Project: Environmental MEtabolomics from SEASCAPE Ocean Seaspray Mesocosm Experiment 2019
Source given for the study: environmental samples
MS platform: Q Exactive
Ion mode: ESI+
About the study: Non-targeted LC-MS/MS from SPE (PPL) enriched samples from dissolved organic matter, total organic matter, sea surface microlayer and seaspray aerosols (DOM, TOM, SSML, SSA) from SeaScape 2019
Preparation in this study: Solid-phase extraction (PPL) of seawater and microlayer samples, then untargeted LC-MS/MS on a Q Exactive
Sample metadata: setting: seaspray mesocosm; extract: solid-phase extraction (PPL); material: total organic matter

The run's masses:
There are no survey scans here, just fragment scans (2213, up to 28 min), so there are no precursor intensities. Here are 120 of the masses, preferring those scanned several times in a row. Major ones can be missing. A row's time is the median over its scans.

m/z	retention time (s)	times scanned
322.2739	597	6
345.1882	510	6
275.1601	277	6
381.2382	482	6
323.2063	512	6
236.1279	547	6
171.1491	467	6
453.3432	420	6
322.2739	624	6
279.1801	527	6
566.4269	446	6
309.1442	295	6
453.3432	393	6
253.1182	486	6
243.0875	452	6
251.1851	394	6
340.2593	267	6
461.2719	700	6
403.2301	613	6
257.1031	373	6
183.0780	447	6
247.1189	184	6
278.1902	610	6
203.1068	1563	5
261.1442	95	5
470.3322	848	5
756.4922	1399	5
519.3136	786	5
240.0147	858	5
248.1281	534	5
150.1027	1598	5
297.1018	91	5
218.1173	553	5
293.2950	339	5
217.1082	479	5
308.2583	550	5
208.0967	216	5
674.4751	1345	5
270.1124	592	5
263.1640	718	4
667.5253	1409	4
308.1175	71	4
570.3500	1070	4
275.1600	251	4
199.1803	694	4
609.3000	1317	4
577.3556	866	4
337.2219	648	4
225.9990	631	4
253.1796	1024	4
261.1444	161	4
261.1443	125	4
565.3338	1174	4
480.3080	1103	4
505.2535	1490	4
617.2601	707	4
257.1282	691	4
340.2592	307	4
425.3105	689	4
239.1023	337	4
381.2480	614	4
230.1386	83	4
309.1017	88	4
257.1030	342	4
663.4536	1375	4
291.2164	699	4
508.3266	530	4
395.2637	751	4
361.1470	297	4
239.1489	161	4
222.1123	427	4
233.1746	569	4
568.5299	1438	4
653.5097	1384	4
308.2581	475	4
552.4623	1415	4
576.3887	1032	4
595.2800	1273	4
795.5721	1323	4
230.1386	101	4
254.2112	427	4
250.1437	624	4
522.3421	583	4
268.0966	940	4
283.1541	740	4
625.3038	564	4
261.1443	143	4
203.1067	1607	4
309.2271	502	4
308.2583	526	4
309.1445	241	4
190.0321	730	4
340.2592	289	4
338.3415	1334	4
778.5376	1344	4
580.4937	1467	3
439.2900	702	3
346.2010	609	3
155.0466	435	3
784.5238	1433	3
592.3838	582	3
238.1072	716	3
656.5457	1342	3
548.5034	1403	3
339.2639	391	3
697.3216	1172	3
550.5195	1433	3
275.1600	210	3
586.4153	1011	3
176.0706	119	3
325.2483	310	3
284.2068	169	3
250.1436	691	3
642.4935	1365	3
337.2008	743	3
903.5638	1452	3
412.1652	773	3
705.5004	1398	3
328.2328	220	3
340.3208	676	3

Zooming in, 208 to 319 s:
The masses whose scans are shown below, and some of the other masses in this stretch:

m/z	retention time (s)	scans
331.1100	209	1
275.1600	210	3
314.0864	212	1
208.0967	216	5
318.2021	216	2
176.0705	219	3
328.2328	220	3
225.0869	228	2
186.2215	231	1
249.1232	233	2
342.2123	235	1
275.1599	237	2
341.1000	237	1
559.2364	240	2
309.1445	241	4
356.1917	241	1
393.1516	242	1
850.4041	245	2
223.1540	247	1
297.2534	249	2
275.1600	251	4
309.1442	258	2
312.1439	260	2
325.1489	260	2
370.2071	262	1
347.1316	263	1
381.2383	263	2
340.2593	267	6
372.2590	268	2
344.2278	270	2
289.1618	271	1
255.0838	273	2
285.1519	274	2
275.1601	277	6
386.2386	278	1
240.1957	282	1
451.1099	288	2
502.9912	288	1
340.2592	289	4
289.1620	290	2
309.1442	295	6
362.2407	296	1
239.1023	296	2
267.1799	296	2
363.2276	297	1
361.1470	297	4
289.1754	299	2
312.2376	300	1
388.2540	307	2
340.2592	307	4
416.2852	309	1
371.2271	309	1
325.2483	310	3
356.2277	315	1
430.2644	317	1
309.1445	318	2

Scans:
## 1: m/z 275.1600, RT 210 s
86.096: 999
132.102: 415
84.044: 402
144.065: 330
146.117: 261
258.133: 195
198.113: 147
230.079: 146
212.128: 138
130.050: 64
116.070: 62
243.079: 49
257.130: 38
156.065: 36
Fragments: 132.102 C6H14NO2+, 86.096 C5H12N+, 84.044 C4H6NO+. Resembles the [M+H]+ spectrum of gamma-Glutamylleucine (CC(C)CC(NC(=O)CCC(N)C(=O)O)C(=O)O, m/z 261.1445); the precursor differs by +CH2. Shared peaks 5, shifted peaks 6. Likely C12H22N2O5, observed as [M+H]+. Likely change: one more CH2 (methylated form or homolog). Treat the relationship as a lead only.

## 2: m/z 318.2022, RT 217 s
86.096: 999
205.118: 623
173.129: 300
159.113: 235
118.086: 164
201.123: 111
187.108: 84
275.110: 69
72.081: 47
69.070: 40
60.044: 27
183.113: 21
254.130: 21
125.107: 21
Assigned ions: 205.118 C8H17N2O4+, 173.129 C8H17N2O2+, 86.096 C5H12N+. C14H28N3O5+; most likely C14H27N3O5 as [M+H]+. No structure assigned. Estimated probability 1.00. Likely class: Polypeptides.
Candidates for C14H27N3O5 [M+H]+, with the chance of each:
- Ile-Ser-Val, CCC(C)C(N)C(=O)NC(CO)C(=O)NC(C(=O)O)C(C)C: 0.44
- something else: 0.56

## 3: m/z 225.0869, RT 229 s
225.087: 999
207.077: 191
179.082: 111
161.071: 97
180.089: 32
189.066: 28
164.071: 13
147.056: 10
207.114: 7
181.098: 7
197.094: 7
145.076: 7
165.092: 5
Assigned product ions: 207.077 C10H11N2O3+, 189.066 C10H9N2O2+, 179.082 C9H11N2O2+, 161.071 C9H9N2O+. C10H13N2O4+; most likely C10H12N2O4 as [M+H]+. No structure assigned. Estimated probability 0.93.
Candidates for C10H12N2O4 [M+H]+, with the chance of each:
- 3-[5-(2-carboxyethyl)pyrazin-2-yl]propanoic acid, O=C(O)CCc1cnc(CCC(=O)O)cn1: 0.23
- something else: 0.77

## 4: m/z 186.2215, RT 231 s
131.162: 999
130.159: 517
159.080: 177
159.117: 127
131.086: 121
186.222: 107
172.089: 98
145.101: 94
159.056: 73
Ion formula C12H28N+; adduct and structure open. Much of the strong signal is not assigned to this ion.

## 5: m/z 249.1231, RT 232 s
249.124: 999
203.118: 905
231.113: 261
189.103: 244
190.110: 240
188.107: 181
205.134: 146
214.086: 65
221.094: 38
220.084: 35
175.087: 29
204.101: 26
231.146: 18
Assigned product ions: 231.113 C13H15N2O2+, 203.118 C12H15N2O+, 189.103 C11H13N2O+, 188.107 C12H14NO+. C13H17N2O3+; most likely C13H16N2O3 as [M+H]+. No structure assigned. Estimated probability 0.71.

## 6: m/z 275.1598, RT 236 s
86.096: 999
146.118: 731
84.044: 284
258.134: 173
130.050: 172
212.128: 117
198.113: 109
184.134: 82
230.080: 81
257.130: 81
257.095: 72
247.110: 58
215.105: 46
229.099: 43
Peaks explained: 146.118 C7H16NO2+, 86.096 C5H12N+. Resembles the [M+H]+ spectrum of gamma-Glutamylleucine (CC(C)CC(NC(=O)CCC(N)C(=O)O)C(=O)O, m/z 261.1445); the precursor differs by +CH2. (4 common, 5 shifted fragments) Formula C12H22N2O5, [M+H]+. Likely change: one more CH2 (methylated form or homolog). The scaffold is a hypothesis.

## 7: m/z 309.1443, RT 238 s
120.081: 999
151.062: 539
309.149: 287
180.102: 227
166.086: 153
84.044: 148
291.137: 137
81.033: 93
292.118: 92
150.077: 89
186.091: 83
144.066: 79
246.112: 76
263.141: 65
Peaks explained: 180.102 C10H14NO2+, 120.081 C8H10N+. C15H21N2O5+; most likely C15H20N2O5 as [M+H]+. No structure assigned. Estimated probability 0.98. Likely class: Carboxylic acids and derivatives.
Candidates for C15H20N2O5 [M+H]+, with the chance of each:
- COC(=O)C(Cc1ccccc1)NC(=O)CCC(N)C(=O)O (in silico): 0.15
- something else: 0.85

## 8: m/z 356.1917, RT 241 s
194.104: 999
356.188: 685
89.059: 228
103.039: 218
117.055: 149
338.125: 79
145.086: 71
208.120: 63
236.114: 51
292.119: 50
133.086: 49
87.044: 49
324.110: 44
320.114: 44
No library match. No confident formula. Low-mass fragments fit 145.086 C7H13O3+, 117.055 C5H9O3+, 103.039 C4H7O3+, 89.059 C4H9O2+. Possible markers: 89.059 (polyethylene glycol unit).

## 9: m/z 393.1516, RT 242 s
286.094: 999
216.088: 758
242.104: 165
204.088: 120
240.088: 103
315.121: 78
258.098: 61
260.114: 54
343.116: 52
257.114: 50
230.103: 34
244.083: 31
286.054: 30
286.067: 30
Assigned ions: 286.094 C13H12N5O3+, 216.088 C10H10N5O+. Best ion formula, uncertain: C16H21N6O6+. Estimated probability 0.61.
Candidates for C16H20N6O6 [M+H]+, with the chance of each:
- COC(=O)NC(C(=O)OC)C(O)Cc1c(C)nc2n(C)c3nc[nH]c3c(=O)n12: 0.25
- COC(Cc1c(C)nc2n(C)c3nc[nH]c3c(=O)n12)C(NC(=O)CO)C(=O)O (in silico): 0.03
- something else: 0.72

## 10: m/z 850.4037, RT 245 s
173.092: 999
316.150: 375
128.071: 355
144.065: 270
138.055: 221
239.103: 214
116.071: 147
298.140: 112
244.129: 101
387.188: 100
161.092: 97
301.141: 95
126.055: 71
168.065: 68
Peaks explained: 316.150 C13H22N3O6+, 173.092 C7H13N2O3+, 128.071 C6H10NO2+. C35H60N7O17+; most likely C35H59N7O17 as [M+H]+. No structure assigned. Estimated probability 0.88. Likely class: Carboxylic acids and derivatives.

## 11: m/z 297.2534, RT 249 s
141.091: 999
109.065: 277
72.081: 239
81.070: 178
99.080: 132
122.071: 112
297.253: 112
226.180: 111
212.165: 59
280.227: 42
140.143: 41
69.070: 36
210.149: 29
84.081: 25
Assigned product ions: 226.180 C13H24NO2+, 141.091 C8H13O2+, 109.065 C7H9O+, 99.080 C6H11O+, 81.070 C6H9+, 72.081 C4H10N+. Ion formula C17H33N2O2+; adduct and structure open. Estimated probability 0.97.

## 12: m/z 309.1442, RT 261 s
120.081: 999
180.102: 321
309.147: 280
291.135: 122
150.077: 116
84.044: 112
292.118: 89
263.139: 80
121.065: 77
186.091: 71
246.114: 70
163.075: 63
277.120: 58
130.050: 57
Fragment formulas: 292.118 C15H18NO5+, 180.102 C10H14NO2+, 120.081 C8H10N+, 84.044 C4H6NO+. C15H21N2O5+; most likely C15H20N2O5 as [M+H]+. No structure assigned. Estimated probability 0.95. Likely class: Carboxylic acids and derivatives.
Candidates for C15H20N2O5 [M+H]+, with the chance of each:
- COC(=O)C(Cc1ccccc1)NC(=O)CCC(N)C(=O)O (in silico): 0.23
- something else: 0.77

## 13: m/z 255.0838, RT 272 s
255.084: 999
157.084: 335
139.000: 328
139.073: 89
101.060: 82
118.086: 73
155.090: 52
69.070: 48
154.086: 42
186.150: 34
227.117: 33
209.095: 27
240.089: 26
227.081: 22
Fragments: 157.084 C6H14NaO3+, 139.073 C6H12NaO2+, 139.000 C4H4NaO4+, 101.060 C5H9O2+, 69.070 C5H9+. C10H16NaO6+; most likely C10H16O6 as [M+Na]+. No structure assigned. Estimated probability 0.99.
Candidates for C10H16O6 [M+Na]+, with the chance of each:
- 4-[2,2-bis(hydroxymethyl)butoxy]-4-oxobut-2-enoic acid, CCC(CO)(CO)COC(=O)C=CC(=O)O: 0.18
- something else: 0.82

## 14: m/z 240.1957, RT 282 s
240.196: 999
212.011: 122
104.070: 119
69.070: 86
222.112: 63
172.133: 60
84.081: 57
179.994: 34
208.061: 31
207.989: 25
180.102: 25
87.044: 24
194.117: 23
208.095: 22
Assigned ions: 172.133 C9H18NO2+, 104.070 C4H10NO2+, 84.081 C5H10N+, 69.070 C5H9+. Ion formula C14H26NO2+; adduct and structure open.

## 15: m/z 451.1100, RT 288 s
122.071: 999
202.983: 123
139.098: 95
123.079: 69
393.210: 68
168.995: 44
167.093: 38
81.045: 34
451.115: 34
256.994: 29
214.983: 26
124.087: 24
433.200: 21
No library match. Tentative formulas, best first: C19H23N4O5S2+, score 0.57. If right, neutral C19H22N4O5S2, [M+H]+. If C19H23N4O5S2+: fragment formulas: 202.983 C7H7O3S2+, 122.071 C6H8N3+.

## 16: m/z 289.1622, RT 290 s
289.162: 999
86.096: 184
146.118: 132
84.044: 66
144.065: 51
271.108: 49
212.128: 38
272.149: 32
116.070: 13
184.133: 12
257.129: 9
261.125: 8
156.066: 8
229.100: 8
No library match. No confident formula. Low-mass fragments fit 146.118 C7H16NO2+, 116.070 C5H10NO2+, 86.096 C5H12N+, 84.044 C4H6NO+. Possible markers: 86.096 (leucine or isoleucine immonium), 84.044 (glutamate or glutamine fragment).

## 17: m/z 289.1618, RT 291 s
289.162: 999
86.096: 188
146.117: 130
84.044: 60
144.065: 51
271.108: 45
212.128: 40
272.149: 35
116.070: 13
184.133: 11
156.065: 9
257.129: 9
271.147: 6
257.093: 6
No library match. No confident formula. Low-mass fragments fit 146.117 C7H16NO2+, 116.070 C5H10NO2+, 86.096 C5H12N+, 84.044 C4H6NO+. Possible markers: 86.096 (leucine or isoleucine immonium), 84.044 (glutamate or glutamine fragment).

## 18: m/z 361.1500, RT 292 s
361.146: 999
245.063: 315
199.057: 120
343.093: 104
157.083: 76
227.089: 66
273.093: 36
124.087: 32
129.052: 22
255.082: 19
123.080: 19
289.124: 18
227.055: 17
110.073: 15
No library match. No confident formula. Low-mass fragments fit 124.087 C6H10N3+, 123.080 C8H11O+.

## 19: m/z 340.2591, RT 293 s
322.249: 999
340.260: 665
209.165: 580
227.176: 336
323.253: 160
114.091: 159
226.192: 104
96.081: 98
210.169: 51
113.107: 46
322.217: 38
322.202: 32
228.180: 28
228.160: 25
Likely O=C1CCCCCNC(=O)CCCCCNC(=O)CCCCCN1 (C18H33N3O3, [M+H]+). Estimated probability 0.75. Likely class: Lactams.
Candidates for C18H33N3O3 [M+H]+, with the chance of each:
- O=C1CCCCCNC(=O)CCCCCNC(=O)CCCCCN1: 0.75
- something else: 0.25

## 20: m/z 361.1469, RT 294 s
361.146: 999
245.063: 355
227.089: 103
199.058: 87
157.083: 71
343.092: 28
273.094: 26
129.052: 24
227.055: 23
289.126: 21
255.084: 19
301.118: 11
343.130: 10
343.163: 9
Fragments: 245.063 C8H14NaO7+, 227.089 C9H16NaO5+, 199.058 C7H12NaO5+. C14H26NaO9+; most likely C14H26O9 as [M+Na]+. No structure assigned. Estimated probability 0.88.

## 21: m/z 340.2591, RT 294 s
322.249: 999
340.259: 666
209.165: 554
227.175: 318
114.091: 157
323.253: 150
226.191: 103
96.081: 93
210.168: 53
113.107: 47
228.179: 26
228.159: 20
Fragment formulas: 322.249 C18H32N3O2+, 209.165 C12H21N2O+. Likely O=C1CCCCCNC(=O)CCCCCNC(=O)CCCCCN1 (C18H33N3O3, [M+H]+). Estimated probability 0.75. Likely class: Lactams.
Candidates for C18H33N3O3 [M+H]+, with the chance of each:
- O=C1CCCCCNC(=O)CCCCCNC(=O)CCCCCN1: 0.75
- something else: 0.25

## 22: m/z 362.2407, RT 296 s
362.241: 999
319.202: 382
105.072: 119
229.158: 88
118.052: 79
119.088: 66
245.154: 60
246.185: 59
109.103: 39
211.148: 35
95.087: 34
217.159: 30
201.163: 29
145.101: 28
Ion formula C18H33N3NaO3+; adduct and structure open. This ion alone may not settle the call.

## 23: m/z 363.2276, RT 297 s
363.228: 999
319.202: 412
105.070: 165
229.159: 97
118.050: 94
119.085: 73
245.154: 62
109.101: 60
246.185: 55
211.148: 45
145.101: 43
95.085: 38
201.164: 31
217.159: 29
Fragments: 319.202 C18H27N2O3+, 105.070 C8H9+. Best ion formula, uncertain: C20H31N2O4+. Estimated probability 0.79.

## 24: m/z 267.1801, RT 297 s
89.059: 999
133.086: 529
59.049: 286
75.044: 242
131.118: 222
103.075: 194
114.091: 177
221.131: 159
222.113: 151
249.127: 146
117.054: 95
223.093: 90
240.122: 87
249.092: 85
Best ion formula, uncertain: C12H27O6+. This scan alone may not settle the call. Estimated probability 0.73.

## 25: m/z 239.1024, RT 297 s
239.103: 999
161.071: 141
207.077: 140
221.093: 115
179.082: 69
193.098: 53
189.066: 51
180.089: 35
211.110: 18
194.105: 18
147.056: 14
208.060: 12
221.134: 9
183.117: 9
Fragment formulas: 221.093 C11H13N2O3+, 207.077 C10H11N2O3+, 161.071 C9H9N2O+. C11H15N2O4+; most likely C11H14N2O4 as [M+H]+. No structure assigned. Estimated probability 0.96.

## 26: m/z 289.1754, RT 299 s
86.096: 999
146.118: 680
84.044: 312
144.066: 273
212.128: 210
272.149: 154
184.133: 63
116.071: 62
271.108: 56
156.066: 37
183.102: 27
Assigned ions: 146.118 C7H16NO2+, 86.096 C5H12N+. C13H25N2O5+; most likely C13H24N2O5 as [M+H]+. No structure assigned. Estimated probability 1.00. Likely class: Carboxylic acids and derivatives.
Candidates for C13H24N2O5 [M+H]+, with the chance of each:
- COC(=O)C(N)CCC(=O)NC(CC(C)C)C(=O)OC (in silico): 0.13
- something else: 0.87

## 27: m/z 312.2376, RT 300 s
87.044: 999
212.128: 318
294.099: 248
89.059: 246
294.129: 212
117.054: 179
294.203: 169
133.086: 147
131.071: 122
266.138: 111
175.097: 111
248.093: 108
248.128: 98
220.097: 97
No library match. No confident formula. Low-mass fragments fit 89.059 C4H9O2+, 87.044 C4H7O2+. Possible markers: 89.059 (polyethylene glycol unit).

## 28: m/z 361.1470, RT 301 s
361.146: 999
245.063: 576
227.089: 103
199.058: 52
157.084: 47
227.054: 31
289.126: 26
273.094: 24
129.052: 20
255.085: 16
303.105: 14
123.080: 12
Fragment formulas: 245.063 C8H14NaO7+, 227.089 C9H16NaO5+, 199.058 C7H12NaO5+, 157.084 C6H14NaO3+. C14H26NaO9+; most likely C14H26O9 as [M+Na]+. No structure assigned. Estimated probability 0.88.

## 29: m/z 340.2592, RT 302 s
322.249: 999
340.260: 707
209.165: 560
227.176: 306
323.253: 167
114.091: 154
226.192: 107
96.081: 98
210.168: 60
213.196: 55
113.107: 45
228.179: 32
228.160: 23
Fragment formulas: 322.249 C18H32N3O2+, 227.176 C12H23N2O2+, 209.165 C12H21N2O+, 114.091 C6H12NO+. Likely O=C1CCCCCNC(=O)CCCCCNC(=O)CCCCCN1 (C18H33N3O3, [M+H]+). Estimated probability 0.75. Likely class: Lactams.
Candidates for C18H33N3O3 [M+H]+, with the chance of each:
- O=C1CCCCCNC(=O)CCCCCNC(=O)CCCCCN1: 0.75
- something else: 0.25

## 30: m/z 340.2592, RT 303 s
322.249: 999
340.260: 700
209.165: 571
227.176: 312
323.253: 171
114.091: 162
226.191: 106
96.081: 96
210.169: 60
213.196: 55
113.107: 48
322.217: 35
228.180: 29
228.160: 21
Fragment formulas: 322.249 C18H32N3O2+, 227.176 C12H23N2O2+, 226.191 C12H24N3O+, 209.165 C12H21N2O+, 114.091 C6H12NO+, 96.081 C6H10N+. Likely O=C1CCCCCNC(=O)CCCCCNC(=O)CCCCCN1 (C18H33N3O3, [M+H]+). Estimated probability 0.74. Likely class: Lactams.
Candidates for C18H33N3O3 [M+H]+, with the chance of each:
- O=C1CCCCCNC(=O)CCCCCNC(=O)CCCCCN1: 0.74
- something else: 0.26

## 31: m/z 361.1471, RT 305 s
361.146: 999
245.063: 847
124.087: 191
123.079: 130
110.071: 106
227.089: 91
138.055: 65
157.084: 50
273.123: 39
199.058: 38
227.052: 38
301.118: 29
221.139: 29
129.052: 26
Fragment formulas: 245.063 C8H14NaO7+, 123.079 C6H12NaO+. C14H26NaO9+; most likely C14H26O9 as [M+Na]+. No structure assigned. Estimated probability 0.86.

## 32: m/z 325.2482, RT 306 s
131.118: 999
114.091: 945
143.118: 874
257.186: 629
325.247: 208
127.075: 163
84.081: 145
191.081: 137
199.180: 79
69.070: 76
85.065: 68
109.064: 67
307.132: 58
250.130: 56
Assigned product ions: 131.118 C6H15N2O+, 114.091 C6H12NO+. C18H33N2O3+; most likely C18H32N2O3 as [M+H]+. No structure assigned. Estimated probability 0.83.

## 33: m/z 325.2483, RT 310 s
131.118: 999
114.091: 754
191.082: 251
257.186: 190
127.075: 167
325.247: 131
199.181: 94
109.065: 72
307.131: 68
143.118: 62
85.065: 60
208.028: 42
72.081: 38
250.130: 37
Fragment formulas: 131.118 C6H15N2O+, 114.091 C6H12NO+. C18H33N2O3+; most likely C18H32N2O3 as [M+H]+. No structure assigned. Estimated probability 0.84.

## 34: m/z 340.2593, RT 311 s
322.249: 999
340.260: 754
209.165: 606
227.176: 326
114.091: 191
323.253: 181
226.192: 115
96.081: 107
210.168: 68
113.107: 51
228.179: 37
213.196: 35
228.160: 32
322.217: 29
Fragment formulas: 322.249 C18H32N3O2+, 227.176 C12H23N2O2+, 209.165 C12H21N2O+. Likely O=C1CCCCCNC(=O)CCCCCNC(=O)CCCCCN1 (C18H33N3O3, [M+H]+). Estimated probability 0.74. Likely class: Lactams.
Candidates for C18H33N3O3 [M+H]+, with the chance of each:
- O=C1CCCCCNC(=O)CCCCCNC(=O)CCCCCN1: 0.74
- something else: 0.26

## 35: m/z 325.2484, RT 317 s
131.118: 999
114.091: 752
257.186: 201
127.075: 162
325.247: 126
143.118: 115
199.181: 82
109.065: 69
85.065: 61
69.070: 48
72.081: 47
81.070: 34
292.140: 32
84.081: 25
Fragment formulas: 131.118 C6H15N2O+, 114.091 C6H12NO+. C18H33N2O3+; most likely C18H32N2O3 as [M+H]+. No structure assigned. Estimated probability 0.85.

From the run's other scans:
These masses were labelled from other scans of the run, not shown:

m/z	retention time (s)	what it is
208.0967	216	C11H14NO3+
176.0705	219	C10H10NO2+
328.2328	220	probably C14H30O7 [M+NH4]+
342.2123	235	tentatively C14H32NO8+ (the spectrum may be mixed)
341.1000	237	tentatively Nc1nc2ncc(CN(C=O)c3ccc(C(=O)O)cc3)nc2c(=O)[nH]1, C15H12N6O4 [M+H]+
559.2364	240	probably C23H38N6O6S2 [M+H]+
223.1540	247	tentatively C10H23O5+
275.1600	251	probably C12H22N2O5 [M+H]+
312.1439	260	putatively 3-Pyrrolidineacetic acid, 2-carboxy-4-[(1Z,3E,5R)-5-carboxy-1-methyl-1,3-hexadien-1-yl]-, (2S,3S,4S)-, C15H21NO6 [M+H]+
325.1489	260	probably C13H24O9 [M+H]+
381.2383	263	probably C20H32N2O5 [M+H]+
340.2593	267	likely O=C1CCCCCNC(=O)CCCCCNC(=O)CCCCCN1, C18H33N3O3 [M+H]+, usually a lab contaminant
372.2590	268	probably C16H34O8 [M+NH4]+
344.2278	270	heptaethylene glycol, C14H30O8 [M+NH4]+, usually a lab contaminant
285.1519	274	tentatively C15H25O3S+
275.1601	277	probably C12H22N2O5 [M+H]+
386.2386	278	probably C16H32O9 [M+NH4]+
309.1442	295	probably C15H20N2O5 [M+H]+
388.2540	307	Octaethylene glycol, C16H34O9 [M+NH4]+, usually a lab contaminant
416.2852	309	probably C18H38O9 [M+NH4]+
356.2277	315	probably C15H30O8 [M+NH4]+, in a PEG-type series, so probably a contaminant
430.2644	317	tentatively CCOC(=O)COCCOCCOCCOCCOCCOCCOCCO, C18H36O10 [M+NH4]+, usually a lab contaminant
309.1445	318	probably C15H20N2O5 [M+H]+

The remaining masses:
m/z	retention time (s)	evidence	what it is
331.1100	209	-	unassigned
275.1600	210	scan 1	probably C12H22N2O5 [M+H]+
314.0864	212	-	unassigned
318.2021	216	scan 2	probably C14H27N3O5 [M+H]+
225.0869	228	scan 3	probably C10H12N2O4 [M+H]+
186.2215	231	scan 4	probably C12H28N+ (the spectrum may be mixed)
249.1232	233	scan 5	probably C13H16N2O3 [M+H]+
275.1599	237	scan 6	probably C12H22N2O5 [M+H]+
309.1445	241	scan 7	probably C15H20N2O5 [M+H]+
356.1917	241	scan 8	unassigned
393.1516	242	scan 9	tentatively C16H21N6O6+
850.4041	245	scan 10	probably C35H59N7O17 [M+H]+
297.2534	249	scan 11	C17H33N2O2+
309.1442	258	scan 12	probably C15H20N2O5 [M+H]+
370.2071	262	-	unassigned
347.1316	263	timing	probably [M+Na]+ of the molecule that gives 325.1489 (C13H24O9)
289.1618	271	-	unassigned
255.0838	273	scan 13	probably C10H16O6 [M+Na]+
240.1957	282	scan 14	probably C14H26NO2+
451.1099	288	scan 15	unassigned
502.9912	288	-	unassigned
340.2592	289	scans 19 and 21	likely O=C1CCCCCNC(=O)CCCCCNC(=O)CCCCCN1, C18H33N3O3 [M+H]+, usually a lab contaminant
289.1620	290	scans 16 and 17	unassigned
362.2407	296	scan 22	probably C18H33N3NaO3+
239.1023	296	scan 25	probably C11H14N2O4 [M+H]+
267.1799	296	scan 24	tentatively C12H27O6+
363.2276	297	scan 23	tentatively C20H31N2O4+
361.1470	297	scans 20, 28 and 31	probably C14H26O9 [M+Na]+
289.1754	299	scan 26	probably C13H24N2O5 [M+H]+
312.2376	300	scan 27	unassigned
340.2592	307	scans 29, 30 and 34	likely O=C1CCCCCNC(=O)CCCCCNC(=O)CCCCCN1, C18H33N3O3 [M+H]+, usually a lab contaminant
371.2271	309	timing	probably [M+H]+ of the molecule that gives 388.2540 (Octaethylene glycol), usually a lab contaminant
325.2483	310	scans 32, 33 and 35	probably C18H32N2O3 [M+H]+

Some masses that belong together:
- At 260 s, 2 masses probably come from one molecule, C13H24O9: 325.1489 [M+H]+ and 347.1316 [M+Na]+.
- At 307 s, 2 masses probably come from one molecule, Octaethylene glycol (C16H34O9), usually a lab contaminant: 388.2540 [M+NH4]+ and 371.2271 [M+H]+.